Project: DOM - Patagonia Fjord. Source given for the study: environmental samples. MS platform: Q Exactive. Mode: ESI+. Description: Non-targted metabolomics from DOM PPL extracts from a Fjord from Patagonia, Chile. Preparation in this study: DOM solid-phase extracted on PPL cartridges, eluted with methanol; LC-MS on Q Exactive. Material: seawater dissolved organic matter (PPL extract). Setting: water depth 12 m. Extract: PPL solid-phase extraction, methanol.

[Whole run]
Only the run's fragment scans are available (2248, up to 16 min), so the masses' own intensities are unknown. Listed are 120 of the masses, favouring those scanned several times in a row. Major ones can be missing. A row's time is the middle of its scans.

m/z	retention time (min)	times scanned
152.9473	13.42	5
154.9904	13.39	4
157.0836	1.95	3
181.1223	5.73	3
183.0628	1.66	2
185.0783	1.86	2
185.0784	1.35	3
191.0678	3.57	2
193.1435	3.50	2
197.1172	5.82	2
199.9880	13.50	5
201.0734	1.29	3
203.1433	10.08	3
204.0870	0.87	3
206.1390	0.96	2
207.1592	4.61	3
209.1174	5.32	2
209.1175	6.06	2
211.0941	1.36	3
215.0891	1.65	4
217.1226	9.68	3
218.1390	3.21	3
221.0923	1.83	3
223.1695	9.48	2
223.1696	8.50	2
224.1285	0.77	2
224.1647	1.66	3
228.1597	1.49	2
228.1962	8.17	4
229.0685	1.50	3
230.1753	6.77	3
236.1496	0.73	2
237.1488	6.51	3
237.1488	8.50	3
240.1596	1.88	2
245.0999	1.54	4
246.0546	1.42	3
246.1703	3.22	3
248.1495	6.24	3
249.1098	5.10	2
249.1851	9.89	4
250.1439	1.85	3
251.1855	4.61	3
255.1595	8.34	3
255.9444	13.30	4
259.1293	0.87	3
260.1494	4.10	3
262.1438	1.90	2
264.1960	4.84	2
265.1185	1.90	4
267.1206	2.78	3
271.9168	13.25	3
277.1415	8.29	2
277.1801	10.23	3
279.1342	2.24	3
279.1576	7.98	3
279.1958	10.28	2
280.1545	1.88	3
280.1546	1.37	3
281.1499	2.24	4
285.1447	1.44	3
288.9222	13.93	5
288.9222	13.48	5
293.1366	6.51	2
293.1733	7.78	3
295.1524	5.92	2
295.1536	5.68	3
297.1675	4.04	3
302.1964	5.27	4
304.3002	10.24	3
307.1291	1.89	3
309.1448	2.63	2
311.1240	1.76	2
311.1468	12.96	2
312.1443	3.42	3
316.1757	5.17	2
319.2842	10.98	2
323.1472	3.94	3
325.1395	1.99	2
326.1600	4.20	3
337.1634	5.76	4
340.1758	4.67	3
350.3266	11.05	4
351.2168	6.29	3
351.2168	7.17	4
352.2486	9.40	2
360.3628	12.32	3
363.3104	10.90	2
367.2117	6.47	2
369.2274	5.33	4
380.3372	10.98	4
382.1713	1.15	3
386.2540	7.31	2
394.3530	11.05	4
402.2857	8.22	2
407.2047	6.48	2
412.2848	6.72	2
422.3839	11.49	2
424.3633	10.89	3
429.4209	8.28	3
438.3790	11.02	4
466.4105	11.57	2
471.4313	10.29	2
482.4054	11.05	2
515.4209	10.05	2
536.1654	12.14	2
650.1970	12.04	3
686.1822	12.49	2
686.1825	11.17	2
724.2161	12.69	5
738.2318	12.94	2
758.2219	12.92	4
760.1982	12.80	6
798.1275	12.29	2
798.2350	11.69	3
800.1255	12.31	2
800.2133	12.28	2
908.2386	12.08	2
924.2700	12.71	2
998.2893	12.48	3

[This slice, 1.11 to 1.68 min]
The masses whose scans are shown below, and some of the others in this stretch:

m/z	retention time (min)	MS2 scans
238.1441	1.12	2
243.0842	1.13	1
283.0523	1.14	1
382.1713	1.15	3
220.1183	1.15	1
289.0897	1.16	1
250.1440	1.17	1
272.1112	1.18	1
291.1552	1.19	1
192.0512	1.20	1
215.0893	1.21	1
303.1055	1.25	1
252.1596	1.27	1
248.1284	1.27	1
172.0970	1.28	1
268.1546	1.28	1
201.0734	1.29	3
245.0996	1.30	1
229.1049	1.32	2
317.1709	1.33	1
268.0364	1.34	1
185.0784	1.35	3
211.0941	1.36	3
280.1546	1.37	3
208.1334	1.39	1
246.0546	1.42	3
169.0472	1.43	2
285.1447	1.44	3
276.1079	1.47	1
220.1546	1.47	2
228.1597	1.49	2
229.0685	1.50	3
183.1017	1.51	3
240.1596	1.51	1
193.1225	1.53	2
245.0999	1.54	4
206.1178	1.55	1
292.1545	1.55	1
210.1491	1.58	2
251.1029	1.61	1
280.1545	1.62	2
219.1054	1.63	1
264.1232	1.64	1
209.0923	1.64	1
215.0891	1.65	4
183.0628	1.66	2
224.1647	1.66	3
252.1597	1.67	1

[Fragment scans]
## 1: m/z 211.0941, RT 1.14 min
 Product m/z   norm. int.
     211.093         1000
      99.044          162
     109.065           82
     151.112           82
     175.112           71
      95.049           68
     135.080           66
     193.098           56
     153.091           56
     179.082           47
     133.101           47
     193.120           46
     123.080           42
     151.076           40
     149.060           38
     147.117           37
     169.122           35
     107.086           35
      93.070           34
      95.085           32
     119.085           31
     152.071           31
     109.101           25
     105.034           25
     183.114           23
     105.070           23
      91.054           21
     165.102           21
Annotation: Small ions: 165.102 C9H13N2O+, 152.071 C8H10NO2+, 109.101 C8H13+, 99.044 C5H7O2+, 95.085 C7H11+, 91.054 C7H7+.

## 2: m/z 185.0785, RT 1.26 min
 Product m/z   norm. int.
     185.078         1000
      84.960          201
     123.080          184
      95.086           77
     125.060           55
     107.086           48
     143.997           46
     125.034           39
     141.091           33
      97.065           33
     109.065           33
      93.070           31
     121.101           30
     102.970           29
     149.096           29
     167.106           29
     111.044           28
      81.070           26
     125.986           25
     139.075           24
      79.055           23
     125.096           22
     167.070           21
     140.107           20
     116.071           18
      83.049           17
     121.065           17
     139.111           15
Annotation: Ion formula probably C7H14NaO4+. The call may need more than this one scan.

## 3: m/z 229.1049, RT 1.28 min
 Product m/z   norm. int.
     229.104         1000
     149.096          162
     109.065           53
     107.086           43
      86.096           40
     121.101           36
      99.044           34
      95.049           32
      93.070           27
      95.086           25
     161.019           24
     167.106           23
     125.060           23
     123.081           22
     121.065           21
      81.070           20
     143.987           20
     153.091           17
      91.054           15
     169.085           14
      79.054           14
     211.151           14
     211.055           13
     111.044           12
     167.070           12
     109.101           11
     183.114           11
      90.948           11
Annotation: Small ions: 111.044 C6H7O2+, 93.070 C7H9+, 91.054 C7H7+, 86.096 C5H12N+, 79.054 C6H7+. Often a marker: 86.096 (leucine or isoleucine immonium); isomers are possible.

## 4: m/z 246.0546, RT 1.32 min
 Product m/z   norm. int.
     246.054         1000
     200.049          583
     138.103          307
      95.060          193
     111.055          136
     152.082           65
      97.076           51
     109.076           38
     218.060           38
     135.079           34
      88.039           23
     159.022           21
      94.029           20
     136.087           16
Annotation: Ion formula probably C8H12N3O4S+. This scan alone may not settle the call.
Peak formulas, by exact mass:
95.060 C5H7N2+
97.076 C5H9N2+
109.076 C6H9N2+
111.055 C5H7N2O+
138.103 C7H12N3+
152.082 C7H10N3O+ loss of CH2O3S
200.049 C7H10N3O2S+ loss of CH2O2
218.060 C7H12N3O3S+ loss of CO
246.054 C8H12N3O4S+ precursor

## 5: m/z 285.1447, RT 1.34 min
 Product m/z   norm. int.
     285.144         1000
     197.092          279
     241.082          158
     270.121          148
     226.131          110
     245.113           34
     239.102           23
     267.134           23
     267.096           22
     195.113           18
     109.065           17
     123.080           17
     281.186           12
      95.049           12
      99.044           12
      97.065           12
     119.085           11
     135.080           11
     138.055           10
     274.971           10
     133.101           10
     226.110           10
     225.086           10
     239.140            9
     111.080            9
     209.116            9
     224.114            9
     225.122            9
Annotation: [M+H]+ of C13H20N2O5. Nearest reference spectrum Palythene, CC=CNC1=C(OC)C(=NCC(=O)O)CC(O)(CO)C1; the fit is partial, so an isomer is as likely. Ambiguous: CCC=NC1=C(OC)C(=NCC(=O)O)CC(O)(CO)C1 fits too. (Organic acids and derivatives > Carboxylic acids and derivatives).
Peak formulas, by exact mass:
138.055 C7H8NO2+
195.113 C10H15N2O2+ loss of C3H6O3
197.092 C9H13N2O3+ loss of C4H8O2
226.131 C11H18N2O3+•
239.102 C11H15N2O4+ loss of C2H6O
241.082 C10H13N2O5+ loss of C3H8
267.134 C13H19N2O4+ loss of H2O
270.121 C12H18N2O5+•
285.144 C13H21N2O5+ precursor

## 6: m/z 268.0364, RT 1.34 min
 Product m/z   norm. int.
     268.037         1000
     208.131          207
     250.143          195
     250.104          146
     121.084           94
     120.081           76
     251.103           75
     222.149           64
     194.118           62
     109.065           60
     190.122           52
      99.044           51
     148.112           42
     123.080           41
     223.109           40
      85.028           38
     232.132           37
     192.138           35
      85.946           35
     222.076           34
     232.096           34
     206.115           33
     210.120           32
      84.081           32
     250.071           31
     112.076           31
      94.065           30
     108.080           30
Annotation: Ion formula probably C8H11N3NaO4S+. Another ion of the same compound would help confirm this.

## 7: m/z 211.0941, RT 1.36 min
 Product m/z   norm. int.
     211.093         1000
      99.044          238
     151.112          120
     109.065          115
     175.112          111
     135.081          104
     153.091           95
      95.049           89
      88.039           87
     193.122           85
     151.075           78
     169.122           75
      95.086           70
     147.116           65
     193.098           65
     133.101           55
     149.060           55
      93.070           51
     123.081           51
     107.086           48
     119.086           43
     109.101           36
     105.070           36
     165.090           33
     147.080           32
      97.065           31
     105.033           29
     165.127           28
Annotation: Ion C9H16NaO4+, likely [M+Na]+ of C9H16O4; structure open.
Peak formulas, by exact mass:
93.070 C7H9+
95.049 C6H7O+
95.086 C7H11+
97.065 C6H9O+
99.044 C5H7O2+
105.033 C7H5O+
105.070 C8H9+
107.086 C8H11+
109.065 C7H9O+
109.101 C8H13+
119.086 C9H11+
135.081 C9H11O+
151.075 C9H11O2+
153.091 C9H13O2+
211.093 C9H16NaO4+ precursor

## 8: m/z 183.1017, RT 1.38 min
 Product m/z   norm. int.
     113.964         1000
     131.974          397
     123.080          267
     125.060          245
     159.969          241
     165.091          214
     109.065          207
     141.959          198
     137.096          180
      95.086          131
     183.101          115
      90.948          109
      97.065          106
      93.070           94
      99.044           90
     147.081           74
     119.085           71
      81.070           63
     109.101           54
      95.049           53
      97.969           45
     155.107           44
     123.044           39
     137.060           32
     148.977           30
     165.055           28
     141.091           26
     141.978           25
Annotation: Ion C10H15O3+, likely [M+H]+ of C10H14O3; structure open. Some main peaks are unassigned, so the spectrum may be mixed.

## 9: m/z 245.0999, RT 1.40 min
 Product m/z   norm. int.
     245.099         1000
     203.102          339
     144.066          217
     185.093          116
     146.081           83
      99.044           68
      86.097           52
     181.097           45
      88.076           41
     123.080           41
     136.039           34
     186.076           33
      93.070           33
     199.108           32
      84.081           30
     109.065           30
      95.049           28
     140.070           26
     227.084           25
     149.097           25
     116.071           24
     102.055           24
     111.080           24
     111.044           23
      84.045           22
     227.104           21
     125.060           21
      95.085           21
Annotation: Small ions: 140.070 C7H10NO2+, 125.060 C7H9O2+, 116.071 C5H10NO2+, 111.044 C6H7O2+, 109.065 C7H9O+, 102.055 C4H8NO2+, 95.085 C7H11+, 95.049 C6H7O+, 93.070 C7H9+, 88.076 C4H10NO+, 86.097 C5H12N+, 84.081 C5H10N+, 84.045 C4H6NO+. Often a marker: 86.097 (leucine or isoleucine immonium); isomers are possible.

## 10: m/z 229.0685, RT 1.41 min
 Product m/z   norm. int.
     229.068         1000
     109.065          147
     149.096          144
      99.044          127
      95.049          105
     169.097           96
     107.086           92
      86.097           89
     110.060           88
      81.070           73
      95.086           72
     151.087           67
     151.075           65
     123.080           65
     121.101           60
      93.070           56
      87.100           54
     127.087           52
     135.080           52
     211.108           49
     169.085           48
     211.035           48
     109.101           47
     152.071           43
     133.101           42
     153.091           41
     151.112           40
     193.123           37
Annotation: Small ions: 152.071 C8H10NO2+, 110.060 C6H8NO+, 99.044 C5H7O2+.

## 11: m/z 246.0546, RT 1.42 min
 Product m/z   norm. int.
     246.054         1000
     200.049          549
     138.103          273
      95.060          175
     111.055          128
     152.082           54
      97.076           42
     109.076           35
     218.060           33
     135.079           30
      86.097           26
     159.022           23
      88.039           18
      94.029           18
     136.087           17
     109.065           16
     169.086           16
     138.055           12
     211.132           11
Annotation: Ion formula probably C8H12N3O4S+. This scan alone may not settle the call.
Peak formulas, by exact mass:
86.097 C5H12N+
95.060 C5H7N2+
97.076 C5H9N2+
109.076 C6H9N2+
111.055 C5H7N2O+
138.103 C7H12N3+
152.082 C7H10N3O+ loss of CH2O3S
159.022 C5H7N2O2S+ loss of C3H5NO2
200.049 C7H10N3O2S+ loss of CH2O2
218.060 C7H12N3O3S+ loss of CO
246.054 C8H12N3O4S+ precursor

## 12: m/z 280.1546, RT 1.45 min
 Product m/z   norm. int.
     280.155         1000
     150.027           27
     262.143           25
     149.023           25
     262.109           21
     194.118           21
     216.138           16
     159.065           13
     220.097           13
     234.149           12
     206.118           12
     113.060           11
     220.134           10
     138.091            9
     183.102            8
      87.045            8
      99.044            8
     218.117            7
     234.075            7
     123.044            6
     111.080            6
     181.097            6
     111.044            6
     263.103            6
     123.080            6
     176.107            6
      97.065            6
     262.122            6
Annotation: Ion formula C15H22NO4+; adduct and structure open.
Peak formulas, by exact mass:
87.045 C4H7O2+
97.065 C6H9O+
99.044 C5H7O2+
111.044 C6H7O2+
111.080 C7H11O+
113.060 C6H9O2+
123.044 C7H7O2+
138.091 C8H12NO+
149.023 C8H5O3+
159.065 C7H11O4+
176.107 C11H14NO+
183.102 C10H15O3+ loss of C5H7NO
194.118 C11H16NO2+ loss of C4H6O2
206.118 C12H16NO2+ loss of C3H6O2
216.138 C14H18NO+ loss of CH2O2 + H2O
218.117 C13H16NO2+ loss of C2H6O2
220.097 C12H14NO3+ loss of C3H8O
220.134 C13H18NO2+ loss of C2H4O2
234.149 C14H20NO2+ loss of CH2O2
262.143 C15H20NO3+ loss of H2O
280.155 C15H22NO4+ precursor

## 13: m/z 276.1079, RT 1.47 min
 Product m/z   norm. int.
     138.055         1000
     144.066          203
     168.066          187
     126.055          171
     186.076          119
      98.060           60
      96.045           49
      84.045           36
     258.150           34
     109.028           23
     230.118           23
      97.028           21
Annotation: Ion formula C11H18NO7+; adduct and structure open. Likely class: Organooxygen compounds.
Peak formulas, by exact mass:
96.045 C5H6NO+
98.060 C5H8NO+
126.055 C6H8NO2+
138.055 C7H8NO2+
144.066 C6H10NO3+
168.066 C8H10NO3+
186.076 C8H12NO4+ loss of C3H6O3

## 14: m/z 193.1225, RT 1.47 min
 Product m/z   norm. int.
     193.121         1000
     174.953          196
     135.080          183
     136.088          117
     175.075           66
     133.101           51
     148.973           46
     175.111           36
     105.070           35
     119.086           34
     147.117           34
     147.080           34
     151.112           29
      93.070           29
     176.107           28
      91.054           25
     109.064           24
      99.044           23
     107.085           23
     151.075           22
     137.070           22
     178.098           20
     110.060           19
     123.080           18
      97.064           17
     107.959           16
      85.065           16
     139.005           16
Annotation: Ion formula C12H17O2+; adduct and structure open.
Peak formulas, by exact mass:
85.065 C5H9O+
91.054 C7H7+
93.070 C7H9+
97.064 C6H9O+ loss of C6H8O
99.044 C5H7O2+ loss of C7H10
105.070 C8H9+ loss of C4H8O2
107.085 C8H11+ loss of C4H6O2
109.064 C7H9O+ loss of C5H8O
119.086 C9H11+ loss of C3H6O2
133.101 C10H13+ loss of C2H4O2
135.080 C9H11O+ loss of C3H6O
136.088 C9H12O+•
147.080 C10H11O+ loss of C2H6O
147.117 C11H15+ loss of CH2O2
151.075 C9H11O2+ loss of C3H6
151.112 C10H15O+ loss of C2H2O
175.111 C12H15O+ loss of H2O
178.098 C11H14O2+•
193.121 C12H17O2+ precursor

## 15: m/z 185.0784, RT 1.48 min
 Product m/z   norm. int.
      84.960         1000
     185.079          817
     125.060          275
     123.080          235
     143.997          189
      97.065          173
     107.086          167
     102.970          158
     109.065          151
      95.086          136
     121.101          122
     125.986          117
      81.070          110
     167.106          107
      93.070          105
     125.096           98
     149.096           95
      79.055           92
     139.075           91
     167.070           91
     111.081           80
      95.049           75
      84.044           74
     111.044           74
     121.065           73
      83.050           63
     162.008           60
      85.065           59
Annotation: Ion formula probably C7H14NaO4+. The call may need more than this one scan. Some main peaks are unassigned, so the spectrum may be mixed.

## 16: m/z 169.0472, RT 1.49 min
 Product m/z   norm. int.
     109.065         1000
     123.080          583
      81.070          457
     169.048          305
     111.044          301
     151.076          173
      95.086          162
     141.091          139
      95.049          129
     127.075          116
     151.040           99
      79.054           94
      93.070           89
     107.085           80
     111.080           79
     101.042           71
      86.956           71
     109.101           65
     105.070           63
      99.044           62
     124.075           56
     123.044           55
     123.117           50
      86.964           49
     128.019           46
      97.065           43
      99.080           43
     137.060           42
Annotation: Ion formula probably C6H10NaO4+. Some main peaks are unassigned, so the spectrum may be mixed.

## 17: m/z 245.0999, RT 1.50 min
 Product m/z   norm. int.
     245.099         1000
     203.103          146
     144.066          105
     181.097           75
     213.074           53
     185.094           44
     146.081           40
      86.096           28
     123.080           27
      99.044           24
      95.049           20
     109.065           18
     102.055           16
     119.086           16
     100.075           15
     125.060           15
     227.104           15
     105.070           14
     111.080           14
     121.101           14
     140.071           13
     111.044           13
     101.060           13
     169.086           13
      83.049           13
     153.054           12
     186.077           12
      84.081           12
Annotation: Neutral losses: CH4O to 213.074. Small ions: 153.054 C8H9O3+, 140.071 C7H10NO2+, 119.086 C9H11+, 111.080 C7H11O+, 109.065 C7H9O+, 105.070 C8H9+, 102.055 C4H8NO2+, 101.060 C5H9O2+, 100.075 C5H10NO+, 95.049 C6H7O+, 86.096 C5H12N+, 84.081 C5H10N+, 83.049 C5H7O+. Often a marker: 86.096 (leucine or isoleucine immonium); isomers are possible.

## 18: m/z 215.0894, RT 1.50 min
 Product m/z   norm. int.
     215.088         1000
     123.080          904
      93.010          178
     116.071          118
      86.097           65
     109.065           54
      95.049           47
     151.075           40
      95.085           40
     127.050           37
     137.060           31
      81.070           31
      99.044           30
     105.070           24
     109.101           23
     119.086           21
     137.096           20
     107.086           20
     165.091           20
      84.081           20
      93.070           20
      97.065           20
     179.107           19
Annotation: Ion formula probably C8H16NaO5+. The call may need more than this one scan.
Peak formulas, by exact mass:
95.049 C6H7O+
95.085 C7H11+
109.065 C7H9O+
215.088 C8H16NaO5+ precursor

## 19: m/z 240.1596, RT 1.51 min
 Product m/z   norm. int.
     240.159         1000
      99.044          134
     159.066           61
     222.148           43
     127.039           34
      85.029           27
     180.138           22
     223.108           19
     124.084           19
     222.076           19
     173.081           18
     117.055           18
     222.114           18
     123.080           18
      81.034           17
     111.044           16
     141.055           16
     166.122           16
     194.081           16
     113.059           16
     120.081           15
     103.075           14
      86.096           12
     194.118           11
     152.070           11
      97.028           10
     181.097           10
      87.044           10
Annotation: Ion formula C13H22NO3+; adduct and structure open.
Peak formulas, by exact mass:
81.034 C5H5O+
85.029 C4H5O2+
86.096 C5H12N+
87.044 C4H7O2+
97.028 C5H5O2+
99.044 C5H7O2+
103.075 C5H11O2+
111.044 C6H7O2+
113.059 C6H9O2+
117.055 C5H9O3+
120.081 C8H10N+
127.039 C6H7O3+
141.055 C7H9O3+ loss of C6H13N
152.070 C8H10NO2+ loss of C5H12O
166.122 C10H16NO+ loss of C3H6O2
180.138 C11H18NO+ loss of C2H4O2
194.118 C11H16NO2+ loss of C2H6O
222.148 C13H20NO2+ loss of H2O
240.159 C13H22NO3+ precursor

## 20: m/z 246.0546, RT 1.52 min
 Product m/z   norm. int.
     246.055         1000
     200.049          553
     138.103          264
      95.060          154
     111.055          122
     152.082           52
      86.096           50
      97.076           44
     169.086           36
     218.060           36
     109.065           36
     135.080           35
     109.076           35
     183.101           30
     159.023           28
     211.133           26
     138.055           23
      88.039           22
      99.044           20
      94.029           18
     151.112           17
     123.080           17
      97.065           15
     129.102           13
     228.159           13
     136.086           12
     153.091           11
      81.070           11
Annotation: Ion formula probably C8H12N3O4S+.
Peak formulas, by exact mass:
86.096 C5H12N+
95.060 C5H7N2+
97.076 C5H9N2+
109.065 C7H9O+
109.076 C6H9N2+
111.055 C5H7N2O+
138.055 C7H8NO2+
138.103 C7H12N3+
152.082 C7H10N3O+ loss of CH2O3S
159.023 C5H7N2O2S+ loss of C3H5NO2
200.049 C7H10N3O2S+ loss of CH2O2
218.060 C7H12N3O3S+ loss of CO
246.055 C8H12N3O4S+ precursor

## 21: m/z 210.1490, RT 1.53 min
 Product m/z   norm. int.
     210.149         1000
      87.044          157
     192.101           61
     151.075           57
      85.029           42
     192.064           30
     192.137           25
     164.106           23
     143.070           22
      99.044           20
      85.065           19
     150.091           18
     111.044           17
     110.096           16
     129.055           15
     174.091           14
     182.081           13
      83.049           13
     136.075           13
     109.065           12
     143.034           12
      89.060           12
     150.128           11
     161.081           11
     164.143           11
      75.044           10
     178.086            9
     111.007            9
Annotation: Ion formula C12H20NO2+; adduct and structure open.
Peak formulas, by exact mass:
75.044 C3H7O2+
83.049 C5H7O+
85.029 C4H5O2+
85.065 C5H9O+
87.044 C4H7O2+
99.044 C5H7O2+
109.065 C7H9O+
110.096 C7H12N+
111.044 C6H7O2+ loss of C6H13N
136.075 C8H10NO+ loss of C4H10O
150.091 C9H12NO+ loss of C3H8O
150.128 C10H16N+ loss of C2H4O2
151.075 C9H11O2+ loss of C3H9N
164.106 C10H14NO+ loss of C2H6O
164.143 C11H18N+ loss of CH2O2
192.137 C12H18NO+ loss of H2O
210.149 C12H20NO2+ precursor

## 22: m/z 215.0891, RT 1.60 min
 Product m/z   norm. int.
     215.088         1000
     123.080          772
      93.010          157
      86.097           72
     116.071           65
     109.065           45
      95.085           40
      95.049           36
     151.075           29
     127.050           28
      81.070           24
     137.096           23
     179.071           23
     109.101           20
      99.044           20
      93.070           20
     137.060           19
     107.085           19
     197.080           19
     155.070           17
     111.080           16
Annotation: Ion formula probably C8H16NaO5+. The call may need more than this one scan.
Peak formulas, by exact mass:
95.049 C6H7O+
95.085 C7H11+
109.065 C7H9O+
215.088 C8H16NaO5+ precursor

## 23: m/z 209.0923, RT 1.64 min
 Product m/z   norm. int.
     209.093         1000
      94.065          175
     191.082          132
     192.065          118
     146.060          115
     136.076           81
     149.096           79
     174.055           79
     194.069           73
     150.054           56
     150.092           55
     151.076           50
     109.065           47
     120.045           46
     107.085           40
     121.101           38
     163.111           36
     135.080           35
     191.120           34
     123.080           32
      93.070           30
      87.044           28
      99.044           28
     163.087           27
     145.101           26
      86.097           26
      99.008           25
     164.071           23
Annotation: C10H12N2O3, seen as [M+H]+; assigned to Kynurenine, Nc1ccccc1C(=O)CC(N)C(=O)O.
Peak formulas, by exact mass:
87.044 C4H7O2+
93.070 C7H9+
94.065 C6H8N+
99.008 C4H3O3+
99.044 C5H7O2+
107.085 C8H11+
109.065 C7H9O+
120.045 C7H6NO+ loss of C3H7NO2
135.080 C9H11O+ loss of CH2N2O2
136.076 C8H10NO+ loss of C2H3NO2
146.060 C9H8NO+ loss of CH5NO2
150.054 C8H8NO2+ loss of C2H5NO
150.092 C9H12NO+ loss of CHNO2
151.076 C9H11O2+ loss of CH2N2O
163.087 C9H11N2O+ loss of CH2O2
164.071 C9H10NO2+ loss of CH3NO
174.055 C10H8NO2+ loss of H2O + NH3
191.082 C10H11N2O2+ loss of H2O
192.065 C10H10NO3+ loss of NH3
194.069 C9H10N2O3+•
209.093 C10H13N2O3+ precursor
Chance of each structure for C10H12N2O3 [M+H]+:
Kynurenine, Nc1ccccc1C(=O)CC(N)C(=O)O: 0.95
other: 0.05

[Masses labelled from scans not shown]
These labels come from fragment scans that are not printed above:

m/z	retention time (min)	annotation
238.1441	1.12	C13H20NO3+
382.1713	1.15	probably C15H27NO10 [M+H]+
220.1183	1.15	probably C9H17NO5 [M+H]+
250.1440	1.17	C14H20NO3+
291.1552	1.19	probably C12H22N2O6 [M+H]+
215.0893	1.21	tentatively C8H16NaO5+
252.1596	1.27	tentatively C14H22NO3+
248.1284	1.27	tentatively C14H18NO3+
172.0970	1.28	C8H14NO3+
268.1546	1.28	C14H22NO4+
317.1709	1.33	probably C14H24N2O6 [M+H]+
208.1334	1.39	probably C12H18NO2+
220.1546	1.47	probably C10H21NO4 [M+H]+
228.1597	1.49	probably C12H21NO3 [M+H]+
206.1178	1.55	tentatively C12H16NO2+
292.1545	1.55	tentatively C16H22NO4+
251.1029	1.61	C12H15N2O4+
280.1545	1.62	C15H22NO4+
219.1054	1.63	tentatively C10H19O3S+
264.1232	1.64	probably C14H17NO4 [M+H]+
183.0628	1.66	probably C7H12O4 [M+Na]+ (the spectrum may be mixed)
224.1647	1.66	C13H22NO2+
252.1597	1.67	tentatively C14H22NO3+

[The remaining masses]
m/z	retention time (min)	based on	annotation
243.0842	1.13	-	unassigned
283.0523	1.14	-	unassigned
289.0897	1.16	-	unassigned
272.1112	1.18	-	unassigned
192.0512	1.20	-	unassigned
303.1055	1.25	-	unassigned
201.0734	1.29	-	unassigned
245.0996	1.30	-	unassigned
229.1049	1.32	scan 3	unassigned
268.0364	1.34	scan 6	tentatively C8H11N3NaO4S+
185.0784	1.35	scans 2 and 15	tentatively C7H14NaO4+
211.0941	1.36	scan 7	probably C9H16O4 [M+Na]+
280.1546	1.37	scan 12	C15H22NO4+
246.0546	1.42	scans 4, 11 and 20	tentatively C8H12N3O4S+
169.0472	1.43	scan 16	tentatively C6H10NaO4+ (the spectrum may be mixed)
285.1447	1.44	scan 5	tentatively Palythene or an isomer, C13H20N2O5 [M+H]+
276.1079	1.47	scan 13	C11H18NO7+
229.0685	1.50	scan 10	unassigned
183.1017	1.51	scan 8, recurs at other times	probably C10H14O3 [M+H]+ (the spectrum may be mixed) (perhaps background, or a peak's tail)
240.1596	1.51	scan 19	C13H22NO3+
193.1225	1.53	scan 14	C12H17O2+
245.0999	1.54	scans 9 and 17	unassigned
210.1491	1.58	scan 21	C12H20NO2+
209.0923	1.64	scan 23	Kynurenine, C10H12N2O3 [M+H]+
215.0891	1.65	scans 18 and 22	tentatively C8H16NaO5+